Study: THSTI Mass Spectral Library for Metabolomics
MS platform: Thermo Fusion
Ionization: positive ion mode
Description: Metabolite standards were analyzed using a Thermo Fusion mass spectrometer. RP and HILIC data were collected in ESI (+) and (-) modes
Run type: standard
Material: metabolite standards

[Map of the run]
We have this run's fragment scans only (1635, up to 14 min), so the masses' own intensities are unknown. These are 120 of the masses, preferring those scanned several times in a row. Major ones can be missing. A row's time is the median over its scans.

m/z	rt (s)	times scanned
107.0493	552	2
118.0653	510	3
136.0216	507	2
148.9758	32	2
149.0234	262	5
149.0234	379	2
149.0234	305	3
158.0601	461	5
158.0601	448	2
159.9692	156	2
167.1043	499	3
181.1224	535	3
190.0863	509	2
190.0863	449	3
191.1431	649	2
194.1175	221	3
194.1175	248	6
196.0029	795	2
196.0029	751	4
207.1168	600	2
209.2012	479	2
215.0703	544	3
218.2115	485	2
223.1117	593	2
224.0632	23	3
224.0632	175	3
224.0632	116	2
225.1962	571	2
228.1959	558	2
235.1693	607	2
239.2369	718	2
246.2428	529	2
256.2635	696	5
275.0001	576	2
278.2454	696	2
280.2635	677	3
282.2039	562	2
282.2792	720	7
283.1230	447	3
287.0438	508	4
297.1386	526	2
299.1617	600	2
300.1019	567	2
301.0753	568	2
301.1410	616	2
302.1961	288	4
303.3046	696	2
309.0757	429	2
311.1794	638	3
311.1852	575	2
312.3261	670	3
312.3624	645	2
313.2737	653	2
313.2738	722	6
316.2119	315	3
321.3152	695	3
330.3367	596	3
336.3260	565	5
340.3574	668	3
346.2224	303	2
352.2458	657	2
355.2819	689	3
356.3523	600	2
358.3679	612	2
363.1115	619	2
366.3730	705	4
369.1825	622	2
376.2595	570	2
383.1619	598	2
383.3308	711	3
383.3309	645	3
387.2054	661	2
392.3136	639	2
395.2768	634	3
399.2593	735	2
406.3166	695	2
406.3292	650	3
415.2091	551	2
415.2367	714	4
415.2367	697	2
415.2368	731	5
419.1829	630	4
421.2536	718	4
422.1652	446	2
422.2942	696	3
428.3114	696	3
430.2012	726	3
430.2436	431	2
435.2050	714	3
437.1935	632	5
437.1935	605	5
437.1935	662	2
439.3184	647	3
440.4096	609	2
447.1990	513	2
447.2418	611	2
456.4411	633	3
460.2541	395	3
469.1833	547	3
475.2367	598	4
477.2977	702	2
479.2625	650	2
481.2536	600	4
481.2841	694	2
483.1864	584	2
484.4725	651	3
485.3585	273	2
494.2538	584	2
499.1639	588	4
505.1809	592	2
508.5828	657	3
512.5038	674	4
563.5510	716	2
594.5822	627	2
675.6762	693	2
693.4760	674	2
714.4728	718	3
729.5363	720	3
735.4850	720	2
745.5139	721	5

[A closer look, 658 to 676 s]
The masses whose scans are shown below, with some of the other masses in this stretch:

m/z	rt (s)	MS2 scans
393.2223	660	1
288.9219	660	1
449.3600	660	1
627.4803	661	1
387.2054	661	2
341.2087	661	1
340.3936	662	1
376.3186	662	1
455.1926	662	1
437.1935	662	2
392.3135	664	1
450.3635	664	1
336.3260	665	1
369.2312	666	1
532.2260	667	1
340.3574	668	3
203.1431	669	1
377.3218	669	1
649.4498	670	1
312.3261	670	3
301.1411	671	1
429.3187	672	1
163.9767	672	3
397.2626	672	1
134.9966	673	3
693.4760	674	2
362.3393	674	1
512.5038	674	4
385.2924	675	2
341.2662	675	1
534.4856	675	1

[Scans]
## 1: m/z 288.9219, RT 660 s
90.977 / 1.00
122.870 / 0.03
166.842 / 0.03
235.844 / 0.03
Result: Likely inorganic or metal-containing ion.

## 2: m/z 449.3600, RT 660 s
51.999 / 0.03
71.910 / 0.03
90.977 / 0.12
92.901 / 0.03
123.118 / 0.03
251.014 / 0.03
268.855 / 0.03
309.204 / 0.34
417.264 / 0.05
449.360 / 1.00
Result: Ion C26H50NaO4+, likely [M+Na]+ of C26H50O4; structure open.
Peaks:
m/z 123.118 C9H15+
m/z 309.204 C16H30NaO4+ (loss of C10H20)
m/z 449.360 C26H50NaO4+ precursor
Candidates for C26H50O4 [M+Na]+, with the chance of each:
bis(8-methylnonyl) hexanedioate, CC(C)CCCCCCCOC(=O)CCCCC(=O)OCCCCCCCC(C)C 0.10
didecyl hexanedioate, CCCCCCCCCCOC(=O)CCCCC(=O)OCCCCCCCCCC 0.05
none of these 0.85

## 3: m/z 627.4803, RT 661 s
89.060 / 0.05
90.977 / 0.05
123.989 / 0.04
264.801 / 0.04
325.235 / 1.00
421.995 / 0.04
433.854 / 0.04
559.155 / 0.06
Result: Composition C34H68NaO8+; not identified further. This scan alone may not settle the call.
Peaks:
m/z 325.235 C17H34NaO4+

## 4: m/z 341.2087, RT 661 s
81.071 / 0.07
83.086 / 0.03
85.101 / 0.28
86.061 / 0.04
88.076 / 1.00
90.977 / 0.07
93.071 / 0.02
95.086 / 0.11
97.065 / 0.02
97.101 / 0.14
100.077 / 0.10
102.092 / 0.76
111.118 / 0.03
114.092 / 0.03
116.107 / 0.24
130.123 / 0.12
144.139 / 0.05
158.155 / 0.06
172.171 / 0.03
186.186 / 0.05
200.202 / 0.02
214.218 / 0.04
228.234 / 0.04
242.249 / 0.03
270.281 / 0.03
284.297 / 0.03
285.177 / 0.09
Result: Best ion formula, uncertain: C17H34KO4+. Another ion of the same compound would help confirm this.

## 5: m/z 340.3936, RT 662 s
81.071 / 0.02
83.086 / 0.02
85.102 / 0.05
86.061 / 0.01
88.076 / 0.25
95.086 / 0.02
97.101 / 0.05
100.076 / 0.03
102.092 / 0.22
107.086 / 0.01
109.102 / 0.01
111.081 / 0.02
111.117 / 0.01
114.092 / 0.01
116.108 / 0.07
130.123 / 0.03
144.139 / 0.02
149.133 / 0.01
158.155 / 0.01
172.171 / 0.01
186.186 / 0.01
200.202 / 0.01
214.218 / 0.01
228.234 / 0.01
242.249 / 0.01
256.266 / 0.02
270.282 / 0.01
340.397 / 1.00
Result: Best ion formula, uncertain: C23H50N+. This scan alone may not settle the call.

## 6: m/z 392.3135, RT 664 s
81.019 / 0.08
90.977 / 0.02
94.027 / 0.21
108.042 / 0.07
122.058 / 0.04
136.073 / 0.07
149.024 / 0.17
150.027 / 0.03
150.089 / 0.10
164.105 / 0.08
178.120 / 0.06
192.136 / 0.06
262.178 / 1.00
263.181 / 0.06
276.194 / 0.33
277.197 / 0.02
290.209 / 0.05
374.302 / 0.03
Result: Ion C22H43NNaO3+, likely [M+Na]+ of C22H43NO3; structure open. This scan alone may not settle the call.
Peaks:
m/z 94.027 C3H5NNaO+
m/z 108.042 C4H7NNaO+
m/z 122.058 C5H9NNaO+
m/z 136.073 C6H11NNaO+
m/z 150.089 C7H13NNaO+
m/z 164.105 C8H15NNaO+
m/z 178.120 C9H17NNaO+
m/z 192.136 C10H19NNaO+
m/z 262.178 C14H25NNaO2+ (loss of C8H18O)
m/z 276.194 C15H27NNaO2+ (loss of C7H16O)

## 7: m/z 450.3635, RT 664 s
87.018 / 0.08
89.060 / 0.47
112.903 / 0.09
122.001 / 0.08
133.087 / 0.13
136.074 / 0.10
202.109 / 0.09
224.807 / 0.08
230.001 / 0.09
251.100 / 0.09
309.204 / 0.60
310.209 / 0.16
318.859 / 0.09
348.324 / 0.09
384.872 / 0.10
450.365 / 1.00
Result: Ion C26H50NaO4+, likely [M+Na]+ of C26H50O4; structure open. The selected precursor is its M+1 isotope peak.

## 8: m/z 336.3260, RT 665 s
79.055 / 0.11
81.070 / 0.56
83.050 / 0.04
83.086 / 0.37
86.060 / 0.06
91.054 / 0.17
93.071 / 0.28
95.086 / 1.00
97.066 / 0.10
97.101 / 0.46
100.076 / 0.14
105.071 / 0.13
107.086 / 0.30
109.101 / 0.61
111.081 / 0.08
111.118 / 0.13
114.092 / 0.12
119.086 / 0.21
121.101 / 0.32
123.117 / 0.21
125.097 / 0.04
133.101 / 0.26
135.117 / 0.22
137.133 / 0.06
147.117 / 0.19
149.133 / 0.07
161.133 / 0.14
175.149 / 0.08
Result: Ion C22H42NO+, likely [M+H]+ of C22H41NO; structure open.
Peaks:
m/z 79.055 C6H7+
m/z 81.070 C6H9+
m/z 83.050 C5H7O+
m/z 83.086 C6H11+
m/z 86.060 C4H8NO+
m/z 91.054 C7H7+
m/z 93.071 C7H9+
m/z 95.086 C7H11+
m/z 97.066 C6H9O+
m/z 97.101 C7H13+
m/z 100.076 C5H10NO+
m/z 105.071 C8H9+
m/z 107.086 C8H11+
m/z 109.101 C8H13+
m/z 111.081 C7H11O+
m/z 111.118 C8H15+
m/z 114.092 C6H12NO+
m/z 119.086 C9H11+
m/z 121.101 C9H13+
m/z 123.117 C9H15+
m/z 125.097 C8H13O+
m/z 133.101 C10H13+
m/z 135.117 C10H15+
m/z 137.133 C10H17+ (loss of C12H25NO)
m/z 147.117 C11H15+
m/z 149.133 C11H17+ (loss of C11H25NO)
m/z 161.133 C12H17+
m/z 175.149 C13H19+

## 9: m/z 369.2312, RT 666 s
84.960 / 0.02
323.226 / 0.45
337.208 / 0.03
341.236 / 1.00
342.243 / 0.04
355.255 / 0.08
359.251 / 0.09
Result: Losses from the precursor: CO to 341.236, CH2O2 to 323.226.

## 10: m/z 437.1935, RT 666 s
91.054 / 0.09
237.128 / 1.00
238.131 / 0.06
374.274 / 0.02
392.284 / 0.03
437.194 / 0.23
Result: Low-mass fragments fit 91.054 C7H7+.

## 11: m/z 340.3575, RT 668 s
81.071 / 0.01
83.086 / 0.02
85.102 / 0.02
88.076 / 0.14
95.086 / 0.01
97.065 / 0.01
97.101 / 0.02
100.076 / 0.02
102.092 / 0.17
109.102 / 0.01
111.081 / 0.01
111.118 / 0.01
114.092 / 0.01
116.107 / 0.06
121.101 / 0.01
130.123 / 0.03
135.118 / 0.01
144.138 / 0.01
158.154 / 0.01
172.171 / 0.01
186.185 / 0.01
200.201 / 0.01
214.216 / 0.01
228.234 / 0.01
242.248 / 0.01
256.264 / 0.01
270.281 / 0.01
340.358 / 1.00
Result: [M+H]+ of C22H45NO; a weak lead is Docosanamide, CCCCCCCCCCCCCCCCCCCCCC(N)=O or something close to it. Class: Fatty Acyls.
Peaks:
m/z 81.071 C6H9+
m/z 83.086 C6H11+
m/z 85.102 C6H13+
m/z 88.076 C4H10NO+
m/z 95.086 C7H11+
m/z 97.065 C6H9O+
m/z 97.101 C7H13+
m/z 100.076 C5H10NO+
m/z 102.092 C5H12NO+
m/z 109.102 C8H13+
m/z 111.081 C7H11O+
m/z 111.118 C8H15+
m/z 114.092 C6H12NO+
m/z 116.107 C6H14NO+
m/z 121.101 C9H13+
m/z 130.123 C7H16NO+
m/z 135.118 C10H15+
m/z 144.138 C8H18NO+ (loss of C14H28)
m/z 158.154 C9H20NO+ (loss of C13H26)
m/z 172.171 C10H22NO+ (loss of C12H24)
m/z 186.185 C11H24NO+ (loss of C11H22)
m/z 200.201 C12H26NO+ (loss of C10H20)
m/z 214.216 C13H28NO+ (loss of C9H18)
m/z 242.248 C15H32NO+ (loss of C7H14)
m/z 256.264 C16H34NO+ (loss of C6H12)
m/z 340.358 C22H46NO+ precursor

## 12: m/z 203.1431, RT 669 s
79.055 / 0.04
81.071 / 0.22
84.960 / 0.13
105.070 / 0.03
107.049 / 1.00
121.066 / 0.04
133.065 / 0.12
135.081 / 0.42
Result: Composition C14H19O+; not identified further.
Peaks:
m/z 81.071 C6H9+ (loss of C8H10O)
m/z 107.049 C7H7O+ (loss of C7H12)
m/z 121.066 C8H9O+ (loss of C6H10)
m/z 133.065 C9H9O+ (loss of C5H10)
m/z 135.081 C9H11O+ (loss of C5H8)

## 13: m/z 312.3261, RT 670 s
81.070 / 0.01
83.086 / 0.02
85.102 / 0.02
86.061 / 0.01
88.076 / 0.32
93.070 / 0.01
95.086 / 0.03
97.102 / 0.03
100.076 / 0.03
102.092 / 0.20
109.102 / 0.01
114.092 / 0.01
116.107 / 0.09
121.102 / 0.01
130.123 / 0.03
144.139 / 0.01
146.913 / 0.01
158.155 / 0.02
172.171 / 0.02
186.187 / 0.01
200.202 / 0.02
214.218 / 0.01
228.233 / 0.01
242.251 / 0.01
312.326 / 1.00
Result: Ion C20H42NO+, likely [M+H]+ of C20H41NO; structure open. This scan alone may not settle the call.
Peaks:
m/z 83.086 C6H11+
m/z 85.102 C6H13+
m/z 88.076 C4H10NO+
m/z 95.086 C7H11+
m/z 97.102 C7H13+
m/z 100.076 C5H10NO+
m/z 102.092 C5H12NO+
m/z 116.107 C6H14NO+ (loss of C14H28)
m/z 130.123 C7H16NO+ (loss of C13H26)
m/z 144.139 C8H18NO+ (loss of C12H24)
m/z 158.155 C9H20NO+ (loss of C11H22)
m/z 200.202 C12H26NO+ (loss of C8H16)
m/z 312.326 C20H42NO+ precursor
Candidates for C20H41NO [M+H]+, with the chance of each:
Icosanamide, CCCCCCCCCCCCCCCCCCCC(N)=O 0.20
N-octadecylacetamide, CCCCCCCCCCCCCCCCCCNC(C)=O 0.04
none of these 0.76

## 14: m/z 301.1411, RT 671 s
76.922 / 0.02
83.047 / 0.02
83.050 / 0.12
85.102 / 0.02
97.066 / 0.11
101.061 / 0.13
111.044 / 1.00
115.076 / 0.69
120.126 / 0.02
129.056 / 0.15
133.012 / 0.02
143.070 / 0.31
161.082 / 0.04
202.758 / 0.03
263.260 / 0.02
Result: Best ion formula, uncertain: C16H22NaO4+. This scan alone may not settle the call.
Peaks:
m/z 83.050 C5H7O+
m/z 97.066 C6H9O+
m/z 101.061 C5H9O2+
m/z 111.044 C6H7O2+ (loss of C10H15NaO2)
m/z 115.076 C6H11O2+ (loss of C10H11NaO2)
m/z 129.056 C6H9O3+ (loss of C10H13NaO)
m/z 143.070 C7H11O3+ (loss of C9H11NaO)
m/z 161.082 C7H13O4+ (loss of C9H9Na)

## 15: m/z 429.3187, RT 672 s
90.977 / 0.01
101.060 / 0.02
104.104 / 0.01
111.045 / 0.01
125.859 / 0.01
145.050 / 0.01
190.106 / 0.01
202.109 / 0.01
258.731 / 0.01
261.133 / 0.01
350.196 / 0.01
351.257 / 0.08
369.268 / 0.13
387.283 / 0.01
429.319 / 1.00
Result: Low-mass fragments fit 145.050 C6H9O4+, 111.045 C6H7O2+, 101.060 C5H9O2+.

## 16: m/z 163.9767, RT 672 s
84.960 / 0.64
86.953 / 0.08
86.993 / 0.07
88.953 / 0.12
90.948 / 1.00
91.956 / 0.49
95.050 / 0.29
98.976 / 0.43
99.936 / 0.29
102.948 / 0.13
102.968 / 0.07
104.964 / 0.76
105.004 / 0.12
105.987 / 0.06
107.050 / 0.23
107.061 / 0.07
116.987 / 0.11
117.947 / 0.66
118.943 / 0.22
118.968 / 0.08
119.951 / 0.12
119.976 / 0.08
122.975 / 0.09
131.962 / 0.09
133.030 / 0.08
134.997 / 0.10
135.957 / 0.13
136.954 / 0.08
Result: Likely inorganic or metal-containing ion.

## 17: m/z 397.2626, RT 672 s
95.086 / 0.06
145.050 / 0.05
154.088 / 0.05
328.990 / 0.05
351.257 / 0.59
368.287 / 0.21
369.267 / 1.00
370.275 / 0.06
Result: Losses from the precursor: CO to 369.267, CH2O2 to 351.257. Low-mass fragments fit 95.086 C7H11+.

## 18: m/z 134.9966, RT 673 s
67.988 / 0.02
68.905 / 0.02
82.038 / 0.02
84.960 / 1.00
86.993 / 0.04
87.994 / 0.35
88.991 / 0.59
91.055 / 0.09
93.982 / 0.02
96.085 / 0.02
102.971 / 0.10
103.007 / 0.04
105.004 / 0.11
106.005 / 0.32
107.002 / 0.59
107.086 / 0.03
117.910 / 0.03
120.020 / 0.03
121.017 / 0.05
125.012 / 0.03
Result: Probably not a sample metabolite as such: calcium adduct ion, CaC2H7O4+.

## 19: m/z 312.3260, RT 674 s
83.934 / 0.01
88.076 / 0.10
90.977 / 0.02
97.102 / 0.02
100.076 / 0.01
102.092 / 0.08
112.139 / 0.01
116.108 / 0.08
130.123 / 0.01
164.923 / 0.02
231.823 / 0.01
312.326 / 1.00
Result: Ion C20H42NO+, likely [M+H]+ of C20H41NO; structure open.
Peaks:
m/z 88.076 C4H10NO+
m/z 97.102 C7H13+
m/z 100.076 C5H10NO+
m/z 102.092 C5H12NO+
m/z 116.108 C6H14NO+ (loss of C14H28)
m/z 130.123 C7H16NO+ (loss of C13H26)
m/z 312.326 C20H42NO+ precursor
Candidates for C20H41NO [M+H]+, with the chance of each:
Icosanamide, CCCCCCCCCCCCCCCCCCCC(N)=O 0.22
N-octadecylacetamide, CCCCCCCCCCCCCCCCCCNC(C)=O 0.04
none of these 0.74

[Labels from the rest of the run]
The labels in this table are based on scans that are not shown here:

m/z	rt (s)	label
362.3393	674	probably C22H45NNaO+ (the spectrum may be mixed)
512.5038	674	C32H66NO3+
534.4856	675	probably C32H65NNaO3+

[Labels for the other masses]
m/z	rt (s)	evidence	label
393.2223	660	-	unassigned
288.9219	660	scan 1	probably an inorganic or metal-containing ion
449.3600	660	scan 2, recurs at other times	probably C26H50O4 [M+Na]+ (perhaps background, or a peak's tail)
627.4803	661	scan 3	probably C34H68NaO8+
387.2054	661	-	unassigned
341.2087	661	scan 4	tentatively C17H34KO4+
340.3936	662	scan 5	tentatively C23H50N+
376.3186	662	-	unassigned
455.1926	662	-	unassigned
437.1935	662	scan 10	unassigned
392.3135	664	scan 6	probably C22H43NO3 [M+Na]+
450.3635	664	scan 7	perhaps an isotope peak of C26H50NaO4+
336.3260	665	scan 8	probably C22H41NO [M+H]+
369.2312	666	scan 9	unassigned
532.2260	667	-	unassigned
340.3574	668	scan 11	tentatively Docosanamide or an isomer, C22H45NO [M+H]+, usually a lab contaminant
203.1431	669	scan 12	C14H19O+
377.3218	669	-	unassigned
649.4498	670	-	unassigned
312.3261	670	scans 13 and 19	probably C20H41NO [M+H]+
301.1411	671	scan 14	tentatively C16H22NaO4+
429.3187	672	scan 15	unassigned
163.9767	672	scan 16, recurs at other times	probably an inorganic or metal-containing ion (perhaps background, or a peak's tail)
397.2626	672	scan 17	unassigned
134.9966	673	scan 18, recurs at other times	probably a calcium adduct ion (perhaps background, or a peak's tail)
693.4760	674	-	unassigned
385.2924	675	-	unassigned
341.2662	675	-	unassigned